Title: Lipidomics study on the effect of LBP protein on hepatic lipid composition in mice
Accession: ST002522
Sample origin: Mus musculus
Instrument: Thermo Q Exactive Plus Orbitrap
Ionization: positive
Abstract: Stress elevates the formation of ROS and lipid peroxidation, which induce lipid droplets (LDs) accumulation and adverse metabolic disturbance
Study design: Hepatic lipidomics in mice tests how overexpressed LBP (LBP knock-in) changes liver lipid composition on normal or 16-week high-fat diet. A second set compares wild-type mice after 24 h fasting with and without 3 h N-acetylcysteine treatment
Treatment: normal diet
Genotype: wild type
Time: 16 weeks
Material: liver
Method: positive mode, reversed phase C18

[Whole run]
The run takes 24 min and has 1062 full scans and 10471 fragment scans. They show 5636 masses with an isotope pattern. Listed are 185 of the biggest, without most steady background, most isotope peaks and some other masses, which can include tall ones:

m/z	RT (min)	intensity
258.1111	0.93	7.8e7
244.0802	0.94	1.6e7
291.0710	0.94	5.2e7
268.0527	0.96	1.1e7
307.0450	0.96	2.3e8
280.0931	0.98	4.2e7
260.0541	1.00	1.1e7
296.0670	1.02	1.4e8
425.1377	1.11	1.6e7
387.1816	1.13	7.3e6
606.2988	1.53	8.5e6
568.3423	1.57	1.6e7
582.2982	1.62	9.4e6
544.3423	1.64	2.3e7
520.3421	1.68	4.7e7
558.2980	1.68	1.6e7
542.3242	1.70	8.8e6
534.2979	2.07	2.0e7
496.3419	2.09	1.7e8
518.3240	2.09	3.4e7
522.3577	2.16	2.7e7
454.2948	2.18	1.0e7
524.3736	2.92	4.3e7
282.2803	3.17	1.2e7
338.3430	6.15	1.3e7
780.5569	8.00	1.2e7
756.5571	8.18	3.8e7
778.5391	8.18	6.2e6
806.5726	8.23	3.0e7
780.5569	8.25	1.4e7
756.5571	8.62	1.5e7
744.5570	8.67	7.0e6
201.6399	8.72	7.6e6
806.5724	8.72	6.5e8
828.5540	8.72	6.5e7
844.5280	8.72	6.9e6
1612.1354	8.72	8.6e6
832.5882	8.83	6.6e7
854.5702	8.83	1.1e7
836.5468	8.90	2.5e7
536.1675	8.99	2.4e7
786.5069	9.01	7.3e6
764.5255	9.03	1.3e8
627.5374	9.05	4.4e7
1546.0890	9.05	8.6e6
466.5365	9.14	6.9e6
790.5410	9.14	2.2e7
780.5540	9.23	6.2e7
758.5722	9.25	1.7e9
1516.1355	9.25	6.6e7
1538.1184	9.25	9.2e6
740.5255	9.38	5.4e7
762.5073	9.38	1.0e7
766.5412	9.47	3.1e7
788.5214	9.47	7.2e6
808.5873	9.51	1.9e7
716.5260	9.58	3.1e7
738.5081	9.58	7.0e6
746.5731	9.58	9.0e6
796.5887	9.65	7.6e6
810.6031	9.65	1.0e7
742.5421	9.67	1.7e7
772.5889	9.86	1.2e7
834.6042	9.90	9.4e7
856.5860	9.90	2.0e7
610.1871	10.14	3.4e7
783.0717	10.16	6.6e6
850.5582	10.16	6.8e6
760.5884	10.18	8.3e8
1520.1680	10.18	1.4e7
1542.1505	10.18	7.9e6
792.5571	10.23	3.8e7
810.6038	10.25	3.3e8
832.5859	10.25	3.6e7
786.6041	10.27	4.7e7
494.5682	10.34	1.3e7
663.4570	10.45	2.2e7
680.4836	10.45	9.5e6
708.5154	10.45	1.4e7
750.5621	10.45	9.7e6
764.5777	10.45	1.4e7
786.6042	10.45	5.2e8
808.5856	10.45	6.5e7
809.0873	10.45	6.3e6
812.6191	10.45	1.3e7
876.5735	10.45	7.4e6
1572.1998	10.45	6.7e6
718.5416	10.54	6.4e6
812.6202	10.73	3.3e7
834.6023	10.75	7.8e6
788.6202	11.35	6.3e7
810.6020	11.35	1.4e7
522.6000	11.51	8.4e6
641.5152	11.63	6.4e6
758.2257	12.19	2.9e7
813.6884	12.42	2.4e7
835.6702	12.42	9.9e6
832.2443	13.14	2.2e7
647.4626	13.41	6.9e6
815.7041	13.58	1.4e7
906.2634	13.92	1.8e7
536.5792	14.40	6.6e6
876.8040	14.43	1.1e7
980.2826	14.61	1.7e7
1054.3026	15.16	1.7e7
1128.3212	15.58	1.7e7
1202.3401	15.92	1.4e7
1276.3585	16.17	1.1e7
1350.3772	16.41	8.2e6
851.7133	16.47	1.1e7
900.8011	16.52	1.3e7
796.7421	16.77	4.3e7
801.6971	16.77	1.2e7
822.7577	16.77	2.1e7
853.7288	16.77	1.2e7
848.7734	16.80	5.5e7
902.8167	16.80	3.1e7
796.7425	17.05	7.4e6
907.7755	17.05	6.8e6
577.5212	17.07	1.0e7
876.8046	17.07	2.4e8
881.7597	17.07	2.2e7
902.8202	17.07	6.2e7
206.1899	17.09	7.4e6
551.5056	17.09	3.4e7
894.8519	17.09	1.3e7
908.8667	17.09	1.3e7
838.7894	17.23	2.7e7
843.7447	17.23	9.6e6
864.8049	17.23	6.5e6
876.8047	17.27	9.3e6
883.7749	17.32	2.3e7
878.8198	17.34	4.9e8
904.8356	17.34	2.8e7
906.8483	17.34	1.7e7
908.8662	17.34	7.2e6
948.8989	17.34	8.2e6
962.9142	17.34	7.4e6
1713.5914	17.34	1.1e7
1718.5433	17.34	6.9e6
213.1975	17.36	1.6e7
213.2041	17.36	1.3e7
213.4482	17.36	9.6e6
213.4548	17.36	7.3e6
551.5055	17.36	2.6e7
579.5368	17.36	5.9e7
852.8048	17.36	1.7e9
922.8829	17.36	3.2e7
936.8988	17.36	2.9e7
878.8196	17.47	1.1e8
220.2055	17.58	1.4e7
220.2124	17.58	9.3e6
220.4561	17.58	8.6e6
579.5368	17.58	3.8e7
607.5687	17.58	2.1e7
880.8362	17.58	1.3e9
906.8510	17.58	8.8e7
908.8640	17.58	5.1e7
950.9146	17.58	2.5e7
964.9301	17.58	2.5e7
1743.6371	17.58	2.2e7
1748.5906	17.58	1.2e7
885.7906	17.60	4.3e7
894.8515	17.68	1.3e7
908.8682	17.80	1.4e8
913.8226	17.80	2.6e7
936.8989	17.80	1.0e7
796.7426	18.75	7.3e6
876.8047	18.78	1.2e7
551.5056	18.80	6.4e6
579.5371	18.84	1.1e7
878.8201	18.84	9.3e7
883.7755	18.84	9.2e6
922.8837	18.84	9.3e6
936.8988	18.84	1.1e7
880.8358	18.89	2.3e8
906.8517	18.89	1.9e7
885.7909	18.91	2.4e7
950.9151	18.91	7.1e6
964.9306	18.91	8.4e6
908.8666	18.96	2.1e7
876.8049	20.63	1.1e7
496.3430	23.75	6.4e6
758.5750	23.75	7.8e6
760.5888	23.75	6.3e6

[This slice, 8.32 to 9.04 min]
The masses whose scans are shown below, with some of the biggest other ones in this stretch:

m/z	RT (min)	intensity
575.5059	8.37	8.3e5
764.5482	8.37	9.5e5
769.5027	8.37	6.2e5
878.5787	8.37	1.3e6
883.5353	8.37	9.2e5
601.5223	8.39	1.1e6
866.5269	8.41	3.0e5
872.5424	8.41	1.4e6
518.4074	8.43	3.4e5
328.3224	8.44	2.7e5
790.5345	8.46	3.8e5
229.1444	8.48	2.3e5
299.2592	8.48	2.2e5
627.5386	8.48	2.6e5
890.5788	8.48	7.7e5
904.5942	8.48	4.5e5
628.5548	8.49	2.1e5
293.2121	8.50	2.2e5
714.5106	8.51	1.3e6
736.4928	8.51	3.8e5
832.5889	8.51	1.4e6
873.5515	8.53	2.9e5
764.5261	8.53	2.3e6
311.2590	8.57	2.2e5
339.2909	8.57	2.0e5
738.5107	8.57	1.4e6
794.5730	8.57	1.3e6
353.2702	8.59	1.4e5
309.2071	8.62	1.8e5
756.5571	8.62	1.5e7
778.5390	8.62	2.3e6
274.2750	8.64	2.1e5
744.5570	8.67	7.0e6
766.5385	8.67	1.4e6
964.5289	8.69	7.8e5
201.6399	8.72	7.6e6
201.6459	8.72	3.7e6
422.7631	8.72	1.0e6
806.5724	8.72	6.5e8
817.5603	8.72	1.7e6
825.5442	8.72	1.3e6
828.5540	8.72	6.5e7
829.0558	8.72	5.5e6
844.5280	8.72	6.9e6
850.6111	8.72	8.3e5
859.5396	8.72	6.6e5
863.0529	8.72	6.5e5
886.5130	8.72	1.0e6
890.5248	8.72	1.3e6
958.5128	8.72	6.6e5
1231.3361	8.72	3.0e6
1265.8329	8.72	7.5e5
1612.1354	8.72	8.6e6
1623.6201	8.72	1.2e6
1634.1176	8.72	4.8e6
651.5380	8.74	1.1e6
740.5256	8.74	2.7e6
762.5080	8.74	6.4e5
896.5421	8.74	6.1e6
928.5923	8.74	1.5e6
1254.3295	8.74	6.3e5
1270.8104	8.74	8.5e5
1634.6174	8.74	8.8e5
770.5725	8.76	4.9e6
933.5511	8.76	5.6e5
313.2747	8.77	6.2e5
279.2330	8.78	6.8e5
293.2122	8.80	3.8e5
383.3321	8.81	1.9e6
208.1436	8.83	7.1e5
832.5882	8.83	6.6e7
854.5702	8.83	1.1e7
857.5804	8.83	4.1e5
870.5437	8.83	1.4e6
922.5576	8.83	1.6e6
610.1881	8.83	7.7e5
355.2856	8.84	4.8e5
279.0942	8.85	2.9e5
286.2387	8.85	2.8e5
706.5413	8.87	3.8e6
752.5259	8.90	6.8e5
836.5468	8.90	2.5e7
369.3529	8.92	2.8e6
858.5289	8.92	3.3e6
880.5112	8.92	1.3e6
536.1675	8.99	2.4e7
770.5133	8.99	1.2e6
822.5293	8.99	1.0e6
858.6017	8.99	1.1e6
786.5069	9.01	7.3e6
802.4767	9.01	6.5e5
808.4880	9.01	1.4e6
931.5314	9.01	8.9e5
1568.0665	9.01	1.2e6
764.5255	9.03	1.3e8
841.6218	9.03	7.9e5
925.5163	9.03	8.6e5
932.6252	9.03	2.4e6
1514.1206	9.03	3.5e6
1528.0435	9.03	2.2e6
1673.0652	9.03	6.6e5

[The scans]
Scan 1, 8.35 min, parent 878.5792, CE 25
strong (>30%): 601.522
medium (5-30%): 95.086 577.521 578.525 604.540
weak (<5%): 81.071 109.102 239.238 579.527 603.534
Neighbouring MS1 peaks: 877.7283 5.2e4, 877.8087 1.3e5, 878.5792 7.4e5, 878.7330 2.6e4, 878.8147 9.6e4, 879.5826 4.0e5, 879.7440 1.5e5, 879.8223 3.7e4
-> Fragment formulas: 95.086 C7H11+, 81.071 C6H9+. Fragments are those of a phosphatidylinositol. Mass fits PI 36:3, C45H81O13P, as [M+NH4]+. Only the total of carbons and double bonds is known.

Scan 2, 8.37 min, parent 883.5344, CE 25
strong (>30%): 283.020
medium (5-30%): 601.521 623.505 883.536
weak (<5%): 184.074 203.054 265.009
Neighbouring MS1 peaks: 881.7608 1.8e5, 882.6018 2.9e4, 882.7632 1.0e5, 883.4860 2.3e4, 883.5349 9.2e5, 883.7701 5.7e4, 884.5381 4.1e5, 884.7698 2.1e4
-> Comes out with scan 1, and the two masses fit one molecule, C45H81O13P, as [M+NH4]+ there and [M+Na]+ here. That would make the ion C45H81NaO13P+.

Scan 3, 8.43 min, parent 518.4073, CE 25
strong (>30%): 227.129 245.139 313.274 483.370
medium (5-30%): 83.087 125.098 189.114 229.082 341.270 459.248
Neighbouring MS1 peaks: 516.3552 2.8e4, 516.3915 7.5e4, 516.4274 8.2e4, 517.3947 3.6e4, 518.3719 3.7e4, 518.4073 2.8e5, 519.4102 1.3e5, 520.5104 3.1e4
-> Fragment formulas: 483.370 C28H51O6+, 227.129 C12H19O4+, 189.114 C9H17O4+. Best ion formula, uncertain: C28H56NO7+.

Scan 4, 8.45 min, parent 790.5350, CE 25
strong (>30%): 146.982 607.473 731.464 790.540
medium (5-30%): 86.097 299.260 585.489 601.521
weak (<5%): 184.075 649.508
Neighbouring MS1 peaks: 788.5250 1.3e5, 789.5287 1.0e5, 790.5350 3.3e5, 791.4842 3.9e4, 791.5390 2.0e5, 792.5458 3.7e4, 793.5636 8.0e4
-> Fragment formulas: 601.521 C37H70NaO4+, 146.982 C2H5NaO4P+. Likely formula C43H78NO8P ([M+Na]+, ion C43H78NNaO8P+). (p = 0.85) Likely class: Glycerophospholipids.

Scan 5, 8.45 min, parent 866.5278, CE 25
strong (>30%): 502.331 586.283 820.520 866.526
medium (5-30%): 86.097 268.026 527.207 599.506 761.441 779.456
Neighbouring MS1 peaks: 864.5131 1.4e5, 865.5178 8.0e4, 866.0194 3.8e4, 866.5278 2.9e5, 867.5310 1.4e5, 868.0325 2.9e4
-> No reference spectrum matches. Formula: undetermined. Small ions: 86.097 C5H12N+.

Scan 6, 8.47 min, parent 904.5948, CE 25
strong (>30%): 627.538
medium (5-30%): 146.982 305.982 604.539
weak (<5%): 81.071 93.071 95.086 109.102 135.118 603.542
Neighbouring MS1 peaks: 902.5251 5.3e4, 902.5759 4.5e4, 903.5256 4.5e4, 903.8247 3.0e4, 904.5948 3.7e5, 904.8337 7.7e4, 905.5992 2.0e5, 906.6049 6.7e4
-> Fragment formulas: 627.538 C41H71O4+, 603.542 C39H71O4+, 95.086 C7H11+. Best ion formula, uncertain: C47H87NO13P+. (p = 0.58)

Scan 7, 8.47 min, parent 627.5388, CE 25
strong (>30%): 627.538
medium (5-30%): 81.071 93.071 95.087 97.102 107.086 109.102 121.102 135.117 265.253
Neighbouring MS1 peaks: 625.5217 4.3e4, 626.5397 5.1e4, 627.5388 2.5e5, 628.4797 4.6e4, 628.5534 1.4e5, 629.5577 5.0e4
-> Fragments: 95.087 C7H11+, 81.071 C6H9+. Likely formula C41H72O5 ([M+H-H2O]+, ion C41H71O4+). (p = 0.73)

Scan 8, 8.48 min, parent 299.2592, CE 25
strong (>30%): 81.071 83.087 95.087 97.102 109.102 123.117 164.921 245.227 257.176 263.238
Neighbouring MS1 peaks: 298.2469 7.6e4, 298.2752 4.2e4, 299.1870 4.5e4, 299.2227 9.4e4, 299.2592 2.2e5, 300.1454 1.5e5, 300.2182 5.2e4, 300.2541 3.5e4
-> Assigned product ions: 109.102 C8H13+, 97.102 C7H13+, 95.087 C7H11+, 81.071 C6H9+. Likely formula C18H34O3 ([M+H]+, ion C18H35O3+). (p = 0.77).
Ranked candidates for C18H34O3 [M+H]+: FA 18:1+1O, CCCCCCCCC1OC1CCCCCCCC(=O)O: 0.11; 10-Oxooctadecanoic acid, CCCCCCCCC(=O)CCCCCCCCC(=O)O: 0.05; 12-Oxooctadecanoic acid, CCCCCCC(=O)CCCCCCCCCCC(=O)O: 0.04; other: 0.80

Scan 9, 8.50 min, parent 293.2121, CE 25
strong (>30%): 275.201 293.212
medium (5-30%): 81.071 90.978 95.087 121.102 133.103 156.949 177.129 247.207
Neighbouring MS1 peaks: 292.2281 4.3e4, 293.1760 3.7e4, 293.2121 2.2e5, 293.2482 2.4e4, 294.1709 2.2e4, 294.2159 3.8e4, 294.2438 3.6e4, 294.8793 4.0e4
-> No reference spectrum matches. Formula: undetermined. Losses from the precursor: CH2O2 to 247.207. Small ions: 121.102 C9H13+, 95.087 C7H11+, 81.071 C6H9+.

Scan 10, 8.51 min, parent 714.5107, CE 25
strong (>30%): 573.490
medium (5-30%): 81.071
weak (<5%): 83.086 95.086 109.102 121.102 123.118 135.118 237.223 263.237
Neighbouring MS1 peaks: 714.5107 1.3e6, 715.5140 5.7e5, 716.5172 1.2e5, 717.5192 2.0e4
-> Fragment formulas: 237.223 C16H29O+, 95.086 C7H11+, 81.071 C6H9+. phosphatidylethanolamine; PE 34:3; C39H72NO8P; [M+H]+.

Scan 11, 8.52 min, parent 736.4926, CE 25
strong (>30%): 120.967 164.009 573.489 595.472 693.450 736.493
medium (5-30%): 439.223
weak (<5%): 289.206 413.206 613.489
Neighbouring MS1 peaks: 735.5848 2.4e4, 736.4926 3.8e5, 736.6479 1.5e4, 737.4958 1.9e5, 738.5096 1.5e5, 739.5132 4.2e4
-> Appears at about the same time as scan 10, and the two masses fit one molecule, C39H72NO8P, as [M+H]+ there and [M+Na]+ here. That would make the ion C39H72NNaO8P+.

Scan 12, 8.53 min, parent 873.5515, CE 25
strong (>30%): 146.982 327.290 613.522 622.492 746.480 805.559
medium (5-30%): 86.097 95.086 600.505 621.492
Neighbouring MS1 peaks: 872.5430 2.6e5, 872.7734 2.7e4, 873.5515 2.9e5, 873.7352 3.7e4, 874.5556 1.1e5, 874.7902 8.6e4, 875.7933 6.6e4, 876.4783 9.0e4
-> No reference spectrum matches. Formula: undetermined. Small ions: 95.086 C7H11+, 86.097 C5H12N+.

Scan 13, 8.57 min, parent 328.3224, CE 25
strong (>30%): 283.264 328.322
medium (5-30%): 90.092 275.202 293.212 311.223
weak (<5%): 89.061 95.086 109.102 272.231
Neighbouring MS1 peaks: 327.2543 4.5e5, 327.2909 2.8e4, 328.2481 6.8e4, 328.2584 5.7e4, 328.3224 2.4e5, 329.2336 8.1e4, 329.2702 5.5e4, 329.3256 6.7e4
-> Best ion formula, uncertain: C20H42NO2+. The call may need more than this one scan.

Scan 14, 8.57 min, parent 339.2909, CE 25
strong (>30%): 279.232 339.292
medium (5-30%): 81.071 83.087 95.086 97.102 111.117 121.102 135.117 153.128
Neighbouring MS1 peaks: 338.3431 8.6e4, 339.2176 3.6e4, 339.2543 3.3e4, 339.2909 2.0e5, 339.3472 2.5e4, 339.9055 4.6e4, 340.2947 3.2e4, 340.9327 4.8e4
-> Assigned product ions: 135.117 C10H15+, 121.102 C9H13+, 97.102 C7H13+, 95.086 C7H11+, 83.087 C6H11+, 81.071 C6H9+. Ion formula C21H39O3+; adduct and structure open. (p = 1.00)

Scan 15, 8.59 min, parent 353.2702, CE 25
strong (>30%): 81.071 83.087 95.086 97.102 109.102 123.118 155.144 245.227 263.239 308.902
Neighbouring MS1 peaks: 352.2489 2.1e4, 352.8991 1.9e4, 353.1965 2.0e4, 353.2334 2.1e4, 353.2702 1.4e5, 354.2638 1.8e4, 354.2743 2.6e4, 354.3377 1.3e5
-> Fragment formulas: 109.102 C8H13+, 95.086 C7H11+. Best ion formula, uncertain: C21H37O4+. (p = 0.76)

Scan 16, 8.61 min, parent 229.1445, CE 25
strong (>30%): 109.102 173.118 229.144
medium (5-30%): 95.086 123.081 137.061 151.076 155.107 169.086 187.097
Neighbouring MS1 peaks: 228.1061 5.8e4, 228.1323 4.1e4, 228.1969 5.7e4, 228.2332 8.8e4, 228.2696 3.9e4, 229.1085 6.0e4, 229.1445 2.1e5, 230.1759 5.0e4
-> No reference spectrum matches. Formula candidates: C12H21O4+ 0.75. Top candidate: [M+H]+ of C12H20O4. If C12H21O4+: peaks explained: 173.118 C9H17O3+, 109.102 C8H13+.

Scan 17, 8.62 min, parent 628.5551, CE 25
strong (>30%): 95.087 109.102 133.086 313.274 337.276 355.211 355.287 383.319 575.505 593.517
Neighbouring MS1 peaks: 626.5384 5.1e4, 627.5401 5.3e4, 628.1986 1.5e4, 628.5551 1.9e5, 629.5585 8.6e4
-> Assigned product ions: 383.319 C23H43O4+, 355.287 C21H39O4+, 337.276 C21H37O3+, 109.102 C8H13+, 95.087 C7H11+. Best ion formula, uncertain: C37H74NO6+.

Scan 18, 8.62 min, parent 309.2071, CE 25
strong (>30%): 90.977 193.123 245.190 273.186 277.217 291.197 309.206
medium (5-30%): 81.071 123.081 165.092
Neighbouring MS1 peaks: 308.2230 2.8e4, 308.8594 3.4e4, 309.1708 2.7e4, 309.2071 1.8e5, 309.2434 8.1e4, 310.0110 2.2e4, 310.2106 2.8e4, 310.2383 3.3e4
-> Peaks explained: 193.123 C12H17O2+, 165.092 C10H13O2+, 123.081 C8H11O+, 81.071 C6H9+. Ion formula C18H29O4+; adduct and structure open.

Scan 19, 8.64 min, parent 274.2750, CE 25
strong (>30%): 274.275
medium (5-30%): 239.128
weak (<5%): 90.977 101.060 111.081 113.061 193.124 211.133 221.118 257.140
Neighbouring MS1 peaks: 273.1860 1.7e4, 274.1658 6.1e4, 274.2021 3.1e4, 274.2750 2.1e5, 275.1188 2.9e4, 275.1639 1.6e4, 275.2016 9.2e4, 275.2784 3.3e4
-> Assigned ions: 111.081 C7H11O+, 101.060 C5H9O2+. Best ion formula, uncertain: C16H36NO2+.

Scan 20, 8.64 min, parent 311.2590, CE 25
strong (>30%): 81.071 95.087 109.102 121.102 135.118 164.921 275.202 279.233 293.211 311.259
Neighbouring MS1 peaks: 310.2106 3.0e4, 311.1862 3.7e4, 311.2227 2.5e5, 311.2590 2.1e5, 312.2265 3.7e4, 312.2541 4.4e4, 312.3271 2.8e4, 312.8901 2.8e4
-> Ion formula C19H35O3+; adduct and structure open. Possibly formed in the source. The spectrum may be mixed.

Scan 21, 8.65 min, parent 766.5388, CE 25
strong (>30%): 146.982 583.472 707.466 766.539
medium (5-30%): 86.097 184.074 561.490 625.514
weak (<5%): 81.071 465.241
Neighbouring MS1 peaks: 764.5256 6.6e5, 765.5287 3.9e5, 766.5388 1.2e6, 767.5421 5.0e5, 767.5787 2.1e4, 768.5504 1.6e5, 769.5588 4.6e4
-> Fragments: 561.490 C34H66NaO4+, 146.982 C2H5NaO4P+, 86.097 C5H12N+. Ion formula C41H78NNaO8P+; adduct and structure open.

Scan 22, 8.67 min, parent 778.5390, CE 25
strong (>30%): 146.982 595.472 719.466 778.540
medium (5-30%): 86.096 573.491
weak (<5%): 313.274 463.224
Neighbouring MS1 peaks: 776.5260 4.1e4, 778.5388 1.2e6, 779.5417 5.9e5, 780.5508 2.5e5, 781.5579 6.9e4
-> Best ion formula, uncertain: C42H78NNaO8P+. (p = 0.51) Likely class: Glycerophospholipids.

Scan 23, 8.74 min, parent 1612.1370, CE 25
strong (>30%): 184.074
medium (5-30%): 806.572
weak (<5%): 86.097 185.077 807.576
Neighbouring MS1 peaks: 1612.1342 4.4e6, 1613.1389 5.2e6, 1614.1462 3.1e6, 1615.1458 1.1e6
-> Probably PC 38:6, C46H80NO8P, as [2M+H]+. This ion alone may not settle the call. (p = 0.88)

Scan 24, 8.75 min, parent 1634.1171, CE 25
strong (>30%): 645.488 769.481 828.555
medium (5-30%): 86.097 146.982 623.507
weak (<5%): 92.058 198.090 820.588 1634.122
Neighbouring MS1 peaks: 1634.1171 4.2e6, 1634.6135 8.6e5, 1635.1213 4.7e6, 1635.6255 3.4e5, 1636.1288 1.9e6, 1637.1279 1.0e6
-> Comes out with scan 23, and together they fit one molecule, C46H80NO8P, as [2M+H]+ there and [2M+Na]+ here. The ion is then C92H160N2NaO16P2+.

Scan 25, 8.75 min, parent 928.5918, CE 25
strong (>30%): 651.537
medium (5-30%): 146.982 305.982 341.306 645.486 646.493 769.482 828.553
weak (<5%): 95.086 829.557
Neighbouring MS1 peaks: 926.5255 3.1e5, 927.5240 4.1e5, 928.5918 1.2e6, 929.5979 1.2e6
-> A weak lead: PI 40:6, C49H83O13P, [M+NH4]+. A better scan would help confirm this. (p = 0.69)

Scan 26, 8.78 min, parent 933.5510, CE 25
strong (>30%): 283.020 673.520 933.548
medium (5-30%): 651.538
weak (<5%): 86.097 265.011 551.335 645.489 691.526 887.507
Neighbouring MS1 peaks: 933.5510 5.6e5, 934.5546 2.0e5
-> Elutes with scan 25, and the two masses fit one molecule, C49H83O13P, as [M+NH4]+ there and [M+Na]+ here. So this ion is probably C49H83NaO13P+.

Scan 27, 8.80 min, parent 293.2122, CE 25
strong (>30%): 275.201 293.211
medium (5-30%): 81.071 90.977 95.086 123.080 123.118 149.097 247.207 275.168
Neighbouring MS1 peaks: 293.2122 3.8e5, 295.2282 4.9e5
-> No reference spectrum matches. Formula: undetermined. Losses from the precursor: CH2O2 to 247.207. Small ions: 149.097 C10H13O+, 123.118 C9H15+, 95.086 C7H11+, 81.071 C6H9+.

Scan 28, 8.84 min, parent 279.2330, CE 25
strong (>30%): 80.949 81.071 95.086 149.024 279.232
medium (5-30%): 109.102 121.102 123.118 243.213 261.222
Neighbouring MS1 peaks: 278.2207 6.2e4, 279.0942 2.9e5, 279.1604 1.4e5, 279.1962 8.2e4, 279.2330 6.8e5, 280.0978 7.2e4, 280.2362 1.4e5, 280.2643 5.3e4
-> Ion formula C18H31O2+; adduct and structure open. (p = 1.00) Likely class: Fatty Acyls.

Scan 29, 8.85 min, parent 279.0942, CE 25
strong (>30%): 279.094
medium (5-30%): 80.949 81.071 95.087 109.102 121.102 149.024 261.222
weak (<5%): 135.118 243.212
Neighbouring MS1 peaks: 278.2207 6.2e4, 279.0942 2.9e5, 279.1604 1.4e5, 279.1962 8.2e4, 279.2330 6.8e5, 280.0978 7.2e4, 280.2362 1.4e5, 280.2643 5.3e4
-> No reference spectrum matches. Formula: undetermined. Small ions: 95.087 C7H11+, 81.071 C6H9+. The spectrum may be mixed.

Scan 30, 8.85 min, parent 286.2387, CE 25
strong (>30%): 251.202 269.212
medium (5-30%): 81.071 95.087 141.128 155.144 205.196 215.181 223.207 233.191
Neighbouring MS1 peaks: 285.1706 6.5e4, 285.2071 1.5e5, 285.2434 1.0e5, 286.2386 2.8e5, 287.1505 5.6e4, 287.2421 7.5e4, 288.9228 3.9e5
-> Assigned ions: 233.191 C16H25O+, 223.207 C15H27O+, 155.144 C10H19O+, 141.128 C9H17O+. Likely formula C16H28O3 ([M+NH4]+, ion C16H32NO3+).

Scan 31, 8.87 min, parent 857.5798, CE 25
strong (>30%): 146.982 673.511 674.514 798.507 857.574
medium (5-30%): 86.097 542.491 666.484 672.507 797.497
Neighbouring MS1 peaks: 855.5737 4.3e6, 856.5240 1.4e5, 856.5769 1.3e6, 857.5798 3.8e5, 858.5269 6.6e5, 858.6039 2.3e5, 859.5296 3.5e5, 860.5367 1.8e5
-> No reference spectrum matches. Formula: undetermined. Losses from the precursor: C3H9N to 798.507. Small ions: 86.097 C5H12N+.

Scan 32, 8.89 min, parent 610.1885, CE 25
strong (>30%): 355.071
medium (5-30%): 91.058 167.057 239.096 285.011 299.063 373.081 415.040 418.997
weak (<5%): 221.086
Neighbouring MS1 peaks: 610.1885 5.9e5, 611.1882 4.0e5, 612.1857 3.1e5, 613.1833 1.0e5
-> Likely siloxane background ion. (p = 0.95)

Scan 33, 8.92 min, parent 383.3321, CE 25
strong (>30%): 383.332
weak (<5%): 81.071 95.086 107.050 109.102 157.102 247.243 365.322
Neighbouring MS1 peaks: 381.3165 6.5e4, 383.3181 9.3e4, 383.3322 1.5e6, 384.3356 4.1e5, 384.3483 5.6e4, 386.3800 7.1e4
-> Assigned ions: 157.102 C12H13+, 81.071 C6H9+. Tentatively 3,5-cholestadien-7-one, CC(C)CCCC(C)C1CCC2C3C(=O)C=C4C=CCCC4(C)C3CCC12C (C27H42O, [M+H]+). (p = 0.51). Likely class: Steroids and steroid derivatives.
Ranked candidates: 3,5-cholestadien-7-one, CC(C)CCCC(C)C1CCC2C3C(=O)C=C4C=CCCC4(C)C3CCC12C as [M+H]+: 0.51; CC(C)CCCC(C)C1CCC2C3=CC=C4CC(=O)CCC4(C)C3CCC21C as [M+H]+: 0.13; 7-Oxocholesterol, CC(C)CCCC(C)C1CCC2C3C(=O)C=C4CC(O)CCC4(C)C3CCC12C as [M+H-H2O]+: 0.04; CC(C)CCCC(C)C1CCC2C3C(C=O)=C4C=CCCC4(C)C3CCC12C as [M+H]+: 0.04; other: 0.28

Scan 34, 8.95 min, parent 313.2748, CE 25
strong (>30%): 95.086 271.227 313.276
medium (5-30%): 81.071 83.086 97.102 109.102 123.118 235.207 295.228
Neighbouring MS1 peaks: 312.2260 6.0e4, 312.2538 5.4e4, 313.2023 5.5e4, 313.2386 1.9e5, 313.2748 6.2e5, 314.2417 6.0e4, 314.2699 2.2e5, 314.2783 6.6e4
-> Peaks explained: 123.118 C9H15+, 95.086 C7H11+, 81.071 C6H9+. Ion formula C19H37O3+; adduct and structure open. (p = 0.99)

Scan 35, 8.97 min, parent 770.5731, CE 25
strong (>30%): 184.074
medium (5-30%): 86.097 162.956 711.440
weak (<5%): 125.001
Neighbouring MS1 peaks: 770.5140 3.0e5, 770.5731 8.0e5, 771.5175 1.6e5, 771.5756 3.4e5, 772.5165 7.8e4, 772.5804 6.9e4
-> Fragment formulas: 184.074 C5H15NO4P+, 86.097 C5H12N+. Best ion formula, uncertain: C43H81NO8P+. (p = 0.81)

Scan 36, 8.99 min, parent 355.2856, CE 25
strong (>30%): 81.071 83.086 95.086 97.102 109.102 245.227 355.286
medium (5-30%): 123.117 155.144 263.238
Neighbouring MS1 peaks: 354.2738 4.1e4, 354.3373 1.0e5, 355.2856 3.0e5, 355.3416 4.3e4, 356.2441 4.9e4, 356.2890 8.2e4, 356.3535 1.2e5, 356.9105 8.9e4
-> Fragments: 109.102 C8H13+, 95.086 C7H11+, 83.086 C6H11+, 81.071 C6H9+. Likely formula C21H38O4 ([M+H]+, ion C21H39O4+). (p = 0.89)

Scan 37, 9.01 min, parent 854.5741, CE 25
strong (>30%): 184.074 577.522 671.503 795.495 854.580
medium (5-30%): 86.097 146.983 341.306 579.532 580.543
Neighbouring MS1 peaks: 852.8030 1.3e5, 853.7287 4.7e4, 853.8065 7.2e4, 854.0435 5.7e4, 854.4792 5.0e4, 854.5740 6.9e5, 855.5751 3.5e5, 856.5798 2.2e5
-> Best ion formula, uncertain: C48H82NNaO8P+. (p = 0.78) Likely class: Glycerophospholipids. A better scan would help confirm this.

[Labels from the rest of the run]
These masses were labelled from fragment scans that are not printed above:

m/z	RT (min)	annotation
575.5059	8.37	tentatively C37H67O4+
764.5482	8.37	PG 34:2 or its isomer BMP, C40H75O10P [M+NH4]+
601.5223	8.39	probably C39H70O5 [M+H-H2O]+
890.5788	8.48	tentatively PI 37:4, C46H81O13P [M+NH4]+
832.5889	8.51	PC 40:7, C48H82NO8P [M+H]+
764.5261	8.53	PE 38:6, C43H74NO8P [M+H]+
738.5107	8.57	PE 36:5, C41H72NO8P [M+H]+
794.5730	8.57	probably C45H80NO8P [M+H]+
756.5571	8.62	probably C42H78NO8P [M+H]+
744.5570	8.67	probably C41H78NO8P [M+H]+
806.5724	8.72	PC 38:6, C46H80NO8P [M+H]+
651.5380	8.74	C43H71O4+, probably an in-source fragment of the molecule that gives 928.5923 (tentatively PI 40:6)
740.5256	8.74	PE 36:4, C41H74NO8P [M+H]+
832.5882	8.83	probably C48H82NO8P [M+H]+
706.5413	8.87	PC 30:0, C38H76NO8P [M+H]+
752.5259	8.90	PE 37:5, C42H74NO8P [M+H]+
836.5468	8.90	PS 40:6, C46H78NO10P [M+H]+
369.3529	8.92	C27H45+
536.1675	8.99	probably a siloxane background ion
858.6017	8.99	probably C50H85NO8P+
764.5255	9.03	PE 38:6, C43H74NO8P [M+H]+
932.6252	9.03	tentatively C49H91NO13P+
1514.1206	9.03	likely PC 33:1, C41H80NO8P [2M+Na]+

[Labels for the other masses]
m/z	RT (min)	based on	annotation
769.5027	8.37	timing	probably [M+Na]+ of the molecule that gives 764.5482 (PG 34:2 or its isomer BMP)
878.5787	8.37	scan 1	PI 36:3, C45H81O13P [M+NH4]+
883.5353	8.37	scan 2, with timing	probably [M+Na]+ of the molecule that gives 878.5787 (PI 36:3)
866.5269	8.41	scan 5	no label
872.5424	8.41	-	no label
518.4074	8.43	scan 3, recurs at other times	tentatively C28H56NO7+ (perhaps background, or a peak's tail)
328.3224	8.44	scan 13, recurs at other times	tentatively C20H42NO2+ (perhaps background, or a peak's tail)
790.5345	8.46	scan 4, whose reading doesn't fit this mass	no label
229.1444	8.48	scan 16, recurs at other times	no label (perhaps background, or a peak's tail)
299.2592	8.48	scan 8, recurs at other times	probably C18H34O3 [M+H]+ (perhaps background, or a peak's tail)
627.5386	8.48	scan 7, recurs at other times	probably C41H72O5 [M+H-H2O]+ (perhaps background, or a peak's tail)
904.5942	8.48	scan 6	tentatively C47H87NO13P+
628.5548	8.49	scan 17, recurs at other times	tentatively C37H74NO6+ (perhaps background, or a peak's tail)
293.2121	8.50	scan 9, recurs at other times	no label (perhaps background, or a peak's tail)
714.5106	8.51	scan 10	PE 34:3, C39H72NO8P [M+H]+
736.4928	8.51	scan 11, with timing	probably [M+Na]+ of the molecule that gives 714.5106 (PE 34:3)
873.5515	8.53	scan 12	no label
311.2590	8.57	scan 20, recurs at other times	probably C19H35O3+ (the spectrum may be mixed) (perhaps background, or a peak's tail)
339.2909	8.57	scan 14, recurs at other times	C21H39O3+ (perhaps background, or a peak's tail)
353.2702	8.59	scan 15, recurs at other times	tentatively C21H37O4+ (perhaps background, or a peak's tail)
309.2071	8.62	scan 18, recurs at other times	probably C18H29O4+ (perhaps background, or a peak's tail)
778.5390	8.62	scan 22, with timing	probably [M+Na]+ of the molecule that gives 756.5571 (C42H78NO8P)
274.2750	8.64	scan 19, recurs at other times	tentatively C16H36NO2+ (perhaps background, or a peak's tail)
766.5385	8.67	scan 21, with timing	probably [M+Na]+ of the molecule that gives 744.5570 (C41H78NO8P)
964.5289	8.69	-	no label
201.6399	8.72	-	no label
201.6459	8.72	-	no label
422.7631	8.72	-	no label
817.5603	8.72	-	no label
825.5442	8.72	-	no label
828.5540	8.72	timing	probably [M+Na]+ of the molecule that gives 806.5724 (PC 38:6)
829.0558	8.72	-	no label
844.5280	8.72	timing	probably [M+K]+ of the molecule that gives 806.5724 (PC 38:6)
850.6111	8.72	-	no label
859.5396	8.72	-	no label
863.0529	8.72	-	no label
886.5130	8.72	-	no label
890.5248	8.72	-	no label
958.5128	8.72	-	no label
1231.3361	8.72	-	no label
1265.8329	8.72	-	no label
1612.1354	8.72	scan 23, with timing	probably [2M+H]+ of the molecule that gives 806.5724 (PC 38:6)
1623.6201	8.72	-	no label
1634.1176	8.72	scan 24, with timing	probably [2M+Na]+ of the molecule that gives 806.5724 (PC 38:6)
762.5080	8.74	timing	probably [M+Na]+ of the molecule that gives 740.5256 (PE 36:4)
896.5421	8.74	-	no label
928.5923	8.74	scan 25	tentatively PI 40:6, C49H83O13P [M+NH4]+
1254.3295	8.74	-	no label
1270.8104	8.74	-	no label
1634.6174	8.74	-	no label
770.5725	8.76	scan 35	tentatively C43H81NO8P+
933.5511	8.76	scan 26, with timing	probably [M+Na]+ of the molecule that gives 928.5923 (tentatively PI 40:6)
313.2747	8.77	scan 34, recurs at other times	C19H37O3+ (perhaps background, or a peak's tail)
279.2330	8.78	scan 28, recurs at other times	C18H31O2+ (perhaps background, or a peak's tail)
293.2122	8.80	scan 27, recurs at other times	no label (perhaps background, or a peak's tail)
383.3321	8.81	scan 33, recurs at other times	tentatively 3,5-cholestadien-7-one, C27H42O [M+H]+ (perhaps background, or a peak's tail)
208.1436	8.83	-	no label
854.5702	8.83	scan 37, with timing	probably [M+Na]+ of the molecule that gives 832.5882 (C48H82NO8P)
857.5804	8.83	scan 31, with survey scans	probably an isotope peak of 854.5702
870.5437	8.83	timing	probably [M+K]+ of the molecule that gives 832.5882 (C48H82NO8P)
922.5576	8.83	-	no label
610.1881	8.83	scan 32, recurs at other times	probably a siloxane background ion (perhaps background, or a peak's tail)
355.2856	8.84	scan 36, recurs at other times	probably C21H38O4 [M+H]+ (perhaps background, or a peak's tail)
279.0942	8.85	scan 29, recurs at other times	no label (perhaps background, or a peak's tail)
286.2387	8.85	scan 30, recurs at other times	probably C16H28O3 [M+NH4]+ (perhaps background, or a peak's tail)
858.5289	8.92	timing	probably [M+Na]+ of the molecule that gives 836.5468 (PS 40:6)
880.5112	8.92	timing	probably [M+2Na-H]+ of the molecule that gives 836.5468 (PS 40:6)
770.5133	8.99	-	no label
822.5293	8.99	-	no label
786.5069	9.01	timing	probably [M+Na]+ of the molecule that gives 764.5255 (PE 38:6)
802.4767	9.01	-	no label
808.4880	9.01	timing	probably [M+2Na-H]+ of the molecule that gives 764.5255 (PE 38:6)
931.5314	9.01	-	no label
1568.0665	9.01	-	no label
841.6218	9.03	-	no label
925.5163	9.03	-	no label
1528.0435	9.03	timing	probably [2M+H]+ of the molecule that gives 764.5255 (PE 38:6)
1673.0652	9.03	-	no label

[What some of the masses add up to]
- At 8.37 min, 2 masses probably come from one molecule, PI 36:3 (C45H81O13P): 878.5787 [M+NH4]+ and 883.5353 [M+Na]+.
- At 8.37 min, 2 masses probably come from one molecule, PG 34:2 or its isomer BMP (C40H75O10P): 764.5482 [M+NH4]+ and 769.5027 [M+Na]+.
- At 8.51 min, 2 masses probably come from one molecule, PE 34:3 (C39H72NO8P): 714.5106 [M+H]+ and 736.4928 [M+Na]+.
- At 8.62 min, 2 masses probably come from one molecule, C42H78NO8P: 756.5571 [M+H]+ and 778.5390 [M+Na]+.
- At 8.67 min, 2 masses probably come from one molecule, C41H78NO8P: 744.5570 [M+H]+ and 766.5385 [M+Na]+.
- At 8.72 min, 5 masses probably come from one molecule, PC 38:6 (C46H80NO8P): 806.5724 [M+H]+, 828.5540 [M+Na]+, 844.5280 [M+K]+, 1612.1354 [2M+H]+ and 1634.1176 [2M+Na]+.
- At 8.74 min, 2 masses probably come from one molecule, PE 36:4 (C41H74NO8P): 740.5256 [M+H]+ and 762.5080 [M+Na]+.
- At 8.74 min, 3 masses probably come from one molecule, tentatively PI 40:6 (C49H83O13P): 928.5923 [M+NH4]+, 933.5511 [M+Na]+ and 651.5380 fragment.
- At 8.83 min, 3 masses probably come from one molecule, C48H82NO8P: 832.5882 [M+H]+, 854.5702 [M+Na]+ and 870.5437 [M+K]+.
- At 8.90 min, 3 masses probably come from one molecule, PS 40:6 (C46H78NO10P): 836.5468 [M+H]+, 858.5289 [M+Na]+ and 880.5112 [M+2Na-H]+.
- At 9.03 min, 4 masses probably come from one molecule, PE 38:6 (C43H74NO8P): 764.5255 [M+H]+, 786.5069 [M+Na]+, 808.4880 [M+2Na-H]+ and 1528.0435 [2M+H]+.